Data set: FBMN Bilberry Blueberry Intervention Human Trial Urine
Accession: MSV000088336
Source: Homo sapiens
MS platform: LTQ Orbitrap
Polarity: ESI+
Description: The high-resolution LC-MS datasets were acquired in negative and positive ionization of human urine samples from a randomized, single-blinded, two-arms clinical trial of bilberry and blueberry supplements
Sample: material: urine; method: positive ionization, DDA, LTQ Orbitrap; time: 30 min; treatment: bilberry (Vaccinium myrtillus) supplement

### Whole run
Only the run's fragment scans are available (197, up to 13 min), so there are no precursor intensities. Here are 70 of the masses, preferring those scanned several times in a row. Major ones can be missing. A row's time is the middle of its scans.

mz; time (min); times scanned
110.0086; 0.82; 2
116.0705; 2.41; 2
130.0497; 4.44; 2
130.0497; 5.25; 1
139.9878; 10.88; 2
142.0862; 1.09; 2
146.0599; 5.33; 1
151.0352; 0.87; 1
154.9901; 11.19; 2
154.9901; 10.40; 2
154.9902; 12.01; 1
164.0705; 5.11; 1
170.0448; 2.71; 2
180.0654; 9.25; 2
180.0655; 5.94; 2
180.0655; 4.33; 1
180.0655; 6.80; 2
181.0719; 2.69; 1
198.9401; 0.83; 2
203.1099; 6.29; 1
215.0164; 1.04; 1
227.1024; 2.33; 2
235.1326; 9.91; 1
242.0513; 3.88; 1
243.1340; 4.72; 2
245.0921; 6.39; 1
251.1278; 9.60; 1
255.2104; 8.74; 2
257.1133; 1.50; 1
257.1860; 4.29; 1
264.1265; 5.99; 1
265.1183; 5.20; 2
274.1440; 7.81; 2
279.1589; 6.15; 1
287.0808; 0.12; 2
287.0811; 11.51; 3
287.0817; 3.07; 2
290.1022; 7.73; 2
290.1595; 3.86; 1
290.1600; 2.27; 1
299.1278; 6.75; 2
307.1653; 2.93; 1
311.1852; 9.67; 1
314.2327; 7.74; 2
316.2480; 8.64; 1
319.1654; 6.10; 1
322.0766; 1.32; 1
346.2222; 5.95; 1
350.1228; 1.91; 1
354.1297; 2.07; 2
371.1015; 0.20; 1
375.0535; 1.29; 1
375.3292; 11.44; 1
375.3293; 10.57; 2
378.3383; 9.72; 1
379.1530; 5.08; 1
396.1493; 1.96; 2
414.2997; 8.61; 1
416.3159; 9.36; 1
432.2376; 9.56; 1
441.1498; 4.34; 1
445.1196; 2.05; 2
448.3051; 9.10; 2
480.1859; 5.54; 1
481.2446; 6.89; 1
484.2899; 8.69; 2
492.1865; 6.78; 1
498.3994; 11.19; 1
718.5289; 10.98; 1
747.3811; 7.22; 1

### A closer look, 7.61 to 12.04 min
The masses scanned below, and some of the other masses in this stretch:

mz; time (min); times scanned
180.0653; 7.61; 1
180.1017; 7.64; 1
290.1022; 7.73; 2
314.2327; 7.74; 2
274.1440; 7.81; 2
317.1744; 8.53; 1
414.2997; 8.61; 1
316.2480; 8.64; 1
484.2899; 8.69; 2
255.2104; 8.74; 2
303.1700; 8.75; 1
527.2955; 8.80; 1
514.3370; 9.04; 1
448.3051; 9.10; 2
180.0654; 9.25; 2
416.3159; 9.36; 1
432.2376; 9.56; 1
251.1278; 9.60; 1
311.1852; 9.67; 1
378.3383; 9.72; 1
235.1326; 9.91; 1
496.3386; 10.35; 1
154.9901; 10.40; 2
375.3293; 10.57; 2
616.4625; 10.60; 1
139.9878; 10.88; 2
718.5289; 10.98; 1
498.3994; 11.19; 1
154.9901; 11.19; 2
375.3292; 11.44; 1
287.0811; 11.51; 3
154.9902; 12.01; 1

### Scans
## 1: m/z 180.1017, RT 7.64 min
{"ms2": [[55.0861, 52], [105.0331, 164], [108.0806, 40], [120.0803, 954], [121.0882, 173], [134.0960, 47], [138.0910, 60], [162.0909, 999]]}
Ion C10H14NO2+, likely [M+H]+ of C10H13NO2; structure open. Confidence 0.78. Likely class: Pyridines and derivatives.
Annotated peaks: 105.0331 C7H5O+ | 108.0806 C7H10N+ | 120.0803 C8H10N+ | 121.0882 C8H11N+• | 134.0960 C9H12N+ | 138.0910 C8H12NO+ | 162.0909 C10H12NO+

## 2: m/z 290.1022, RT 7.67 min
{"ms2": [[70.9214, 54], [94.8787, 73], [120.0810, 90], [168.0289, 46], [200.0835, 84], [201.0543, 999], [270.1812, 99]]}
Best ion formula, uncertain: C15H16NO5+. Confidence 0.83.
Annotated peaks: 120.0810 C8H10N+ | 168.0289 C7H6NO4+ | 201.0543 C12H9O3+

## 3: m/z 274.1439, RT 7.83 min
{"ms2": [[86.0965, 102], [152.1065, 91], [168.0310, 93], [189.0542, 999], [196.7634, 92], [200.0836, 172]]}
Ion C16H20NO3+, likely [M+H]+ of C16H19NO3; structure open. Confidence 0.95.
Annotated peaks: 86.0965 C5H12N+ | 152.1065 C9H14NO+ | 189.0542 C11H9O3+ | 200.0836 C13H12O2+•
Structure candidates for C16H19NO3 [M+H]+, most likely first: O=C(C=CC=Cc1ccc(O)c(O)c1)N1CCCCC1, p=49% | CC1CCCN1C(=O)C=CC=Cc1ccc(O)c(O)c1, p=3% | something else, p=48%

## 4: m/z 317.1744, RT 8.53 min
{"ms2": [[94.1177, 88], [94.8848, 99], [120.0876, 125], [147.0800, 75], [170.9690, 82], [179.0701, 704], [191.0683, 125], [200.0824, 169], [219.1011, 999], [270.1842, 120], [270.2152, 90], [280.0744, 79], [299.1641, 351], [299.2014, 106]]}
The ion is C19H25O4+. Confidence 0.98.
Annotated peaks: 147.0800 C10H11O+ | 179.0701 C10H11O3+ | 200.0824 C13H12O2+• | 219.1011 C13H15O3+ | 299.1641 C19H23O3+

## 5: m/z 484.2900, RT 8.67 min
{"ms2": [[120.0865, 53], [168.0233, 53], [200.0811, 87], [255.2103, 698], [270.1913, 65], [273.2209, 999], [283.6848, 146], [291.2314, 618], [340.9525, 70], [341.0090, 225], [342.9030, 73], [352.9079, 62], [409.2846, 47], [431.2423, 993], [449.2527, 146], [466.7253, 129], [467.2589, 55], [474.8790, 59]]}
Ion C25H42NO8+, likely [M+NH4]+ of C25H38O8; structure open. A better scan would help confirm this. Confidence 0.84.
Annotated peaks: 255.2103 C19H27+ | 273.2209 C19H29O+ | 291.2314 C19H31O2+ | 431.2423 C25H35O6+ | 449.2527 C25H37O7+
Structure candidates for C25H38O8 [M+NH4]+, most likely first: Androsterone glucuronide, CC12CCC3C(CCC4CC(OC5OC(C(=O)O)C(O)C(O)C5O)CCC43C)C1CCC2=O, p=29% | 5alpha-dihydrotestosterone 17-O-(beta-glucuronate), CC12CCC(=O)CC1CCC1C2CCC2(C)C(OC3OC(C(=O)O)C(O)C(O)C3O)CCC12, p=7% | CC12CCC3C(CCC4CC(OC(=O)C5OC(O)C(O)C(O)C5O)CCC43C)C1CCC2=O, p=6% | CC12CCCC1C1C(=O)CC3CC(OC4OC(C(=O)O)C(O)C(O)C4O)CCC3(C)C1CC2, p=6% | something else, p=52%

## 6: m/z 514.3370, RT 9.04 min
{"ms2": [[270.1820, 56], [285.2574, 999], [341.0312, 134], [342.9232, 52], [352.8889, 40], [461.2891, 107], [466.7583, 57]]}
Ion C27H48NO8+, likely [M+NH4]+ of C27H44O8; structure open. Confidence 0.92.
Annotated peaks: 285.2574 C21H33+ | 461.2891 C27H41O6+
Structure candidates for C27H44O8 [M+NH4]+, most likely first: Pregnanediol glucuronide, CC(O)C1CCC2C3CCC4CC(OC5OC(C(=O)O)C(O)C(O)C5O)CCC4(C)C3CCC12C, p=38% | CC1CC2CC(OC3OC(C(=O)O)C(O)C(O)C3O)CCC2(C)C2CCC3(C)C(CCC3(C)O)C12, p=14% | something else, p=48%

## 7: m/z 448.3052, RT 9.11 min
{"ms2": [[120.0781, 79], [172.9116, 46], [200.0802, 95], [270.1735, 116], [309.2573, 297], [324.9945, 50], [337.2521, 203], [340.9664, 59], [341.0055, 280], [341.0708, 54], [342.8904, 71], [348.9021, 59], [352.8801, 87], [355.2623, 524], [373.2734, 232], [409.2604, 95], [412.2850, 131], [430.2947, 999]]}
Ion C26H42NO5+, likely [M+H]+ of C26H41NO5; structure open. Confidence 0.90. Likely class: Steroids and steroid derivatives.
Annotated peaks: 309.2573 C23H33+ | 337.2521 C24H33O+ | 355.2623 C24H35O2+ | 373.2734 C24H37O3+ | 412.2850 C26H38NO3+ | 430.2947 C26H40NO4+
Structure candidates for C26H41NO5 [M+H]+, most likely first: CC(CCC(=O)NCC(=O)O)C1CCC2C3CCC4CC(O)CCC4(C)C3CC(=O)C12C (in silico), p=18% | something else, p=82%

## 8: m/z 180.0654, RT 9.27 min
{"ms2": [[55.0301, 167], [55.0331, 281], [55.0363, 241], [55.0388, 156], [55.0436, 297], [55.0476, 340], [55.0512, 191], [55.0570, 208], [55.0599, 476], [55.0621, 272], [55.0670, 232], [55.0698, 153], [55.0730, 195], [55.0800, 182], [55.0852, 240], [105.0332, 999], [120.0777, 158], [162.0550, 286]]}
Ion C9H10NO3+, likely [M+H]+ of C9H9NO3; structure open. Much of the strong signal is not assigned to this ion.

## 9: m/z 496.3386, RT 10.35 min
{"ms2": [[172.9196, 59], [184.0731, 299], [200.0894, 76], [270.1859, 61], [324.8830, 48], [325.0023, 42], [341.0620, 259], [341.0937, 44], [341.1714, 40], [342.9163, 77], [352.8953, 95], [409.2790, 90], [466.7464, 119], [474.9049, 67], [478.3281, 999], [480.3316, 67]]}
The ion is C24H51NO7P+. Confidence 0.90. Likely class: Glycerophospholipids.
Annotated peaks: 184.0731 C5H15NO4P+ | 341.1714 C14H30O7P+ | 478.3281 C24H49NO6P+

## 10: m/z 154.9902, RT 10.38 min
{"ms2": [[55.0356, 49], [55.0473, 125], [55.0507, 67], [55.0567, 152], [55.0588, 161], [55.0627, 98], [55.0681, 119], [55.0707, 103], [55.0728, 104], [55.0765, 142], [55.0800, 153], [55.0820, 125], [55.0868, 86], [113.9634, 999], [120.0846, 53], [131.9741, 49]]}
Reads as inorganic or metal-containing ion. A better scan would help confirm this. Confidence 0.78.

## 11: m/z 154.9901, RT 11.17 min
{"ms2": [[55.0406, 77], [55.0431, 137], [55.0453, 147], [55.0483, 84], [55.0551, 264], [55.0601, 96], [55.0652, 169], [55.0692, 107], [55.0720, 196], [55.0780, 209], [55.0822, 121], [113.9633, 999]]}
Reads as inorganic or metal-containing ion. A better scan would help confirm this. Confidence 0.78.

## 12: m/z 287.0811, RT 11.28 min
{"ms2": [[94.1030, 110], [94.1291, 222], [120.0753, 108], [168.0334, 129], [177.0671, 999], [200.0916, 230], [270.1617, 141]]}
[M+H]+ of C9H20O6P2; best candidate, uncertain: CCC1(COP(C)(=O)OC)COP(C)(=O)OC1. A better scan would help confirm this. Confidence 0.62.
Annotated peaks: 177.0671 C7H14O3P+
Structure candidates for C9H20O6P2 [M+H]+, most likely first: CCC1(COP(C)(=O)OC)COP(C)(=O)OC1, p=62% | something else, p=38%

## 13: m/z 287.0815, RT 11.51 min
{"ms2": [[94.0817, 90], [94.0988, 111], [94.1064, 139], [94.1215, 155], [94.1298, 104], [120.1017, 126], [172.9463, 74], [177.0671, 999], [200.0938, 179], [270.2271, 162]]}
Ion C9H21O6P2+, likely [M+H]+ of C9H20O6P2; structure open. A better scan would help confirm this. Confidence 0.70.
Annotated peaks: 177.0671 C7H14O3P+
Structure candidates for C9H20O6P2 [M+H]+, most likely first: CCC1(COP(C)(=O)OC)COP(C)(=O)OC1, p=27% | something else, p=73%

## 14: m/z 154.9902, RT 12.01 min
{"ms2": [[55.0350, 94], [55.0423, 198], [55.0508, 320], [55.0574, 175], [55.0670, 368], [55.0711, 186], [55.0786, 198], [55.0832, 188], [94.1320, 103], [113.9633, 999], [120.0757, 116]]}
Reads as inorganic or metal-containing ion. A better scan would help confirm this. Confidence 0.78.

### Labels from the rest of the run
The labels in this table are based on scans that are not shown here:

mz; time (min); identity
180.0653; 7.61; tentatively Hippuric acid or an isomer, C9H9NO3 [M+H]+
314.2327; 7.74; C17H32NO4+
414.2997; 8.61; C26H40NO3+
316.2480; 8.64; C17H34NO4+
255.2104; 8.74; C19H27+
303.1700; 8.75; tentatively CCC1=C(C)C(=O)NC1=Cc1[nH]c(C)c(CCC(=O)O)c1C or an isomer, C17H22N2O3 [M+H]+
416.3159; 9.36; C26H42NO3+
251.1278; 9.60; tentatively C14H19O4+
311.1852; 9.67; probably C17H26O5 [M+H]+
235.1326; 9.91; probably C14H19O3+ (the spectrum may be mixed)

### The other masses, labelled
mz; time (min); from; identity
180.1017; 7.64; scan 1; probably C10H13NO2 [M+H]+
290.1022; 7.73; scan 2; tentatively C15H16NO5+
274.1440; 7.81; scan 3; probably C16H19NO3 [M+H]+
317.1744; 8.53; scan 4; C19H25O4+
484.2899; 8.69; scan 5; probably C25H38O8 [M+NH4]+
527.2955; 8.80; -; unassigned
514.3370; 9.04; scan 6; probably C27H44O8 [M+NH4]+
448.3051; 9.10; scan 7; probably C26H41NO5 [M+H]+
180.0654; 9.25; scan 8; probably C9H9NO3 [M+H]+ (the spectrum may be mixed)
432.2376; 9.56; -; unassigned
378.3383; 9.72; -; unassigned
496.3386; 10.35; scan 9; C24H51NO7P+
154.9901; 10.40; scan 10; probably an inorganic or metal-containing ion
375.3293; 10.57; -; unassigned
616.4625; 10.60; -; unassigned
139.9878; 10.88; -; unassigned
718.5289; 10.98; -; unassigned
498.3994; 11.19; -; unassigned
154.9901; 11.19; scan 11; probably an inorganic or metal-containing ion
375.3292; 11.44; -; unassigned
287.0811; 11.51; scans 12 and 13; tentatively CCC1(COP(C)(=O)OC)COP(C)(=O)OC1, C9H20O6P2 [M+H]+, usually a lab contaminant
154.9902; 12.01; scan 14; probably an inorganic or metal-containing ion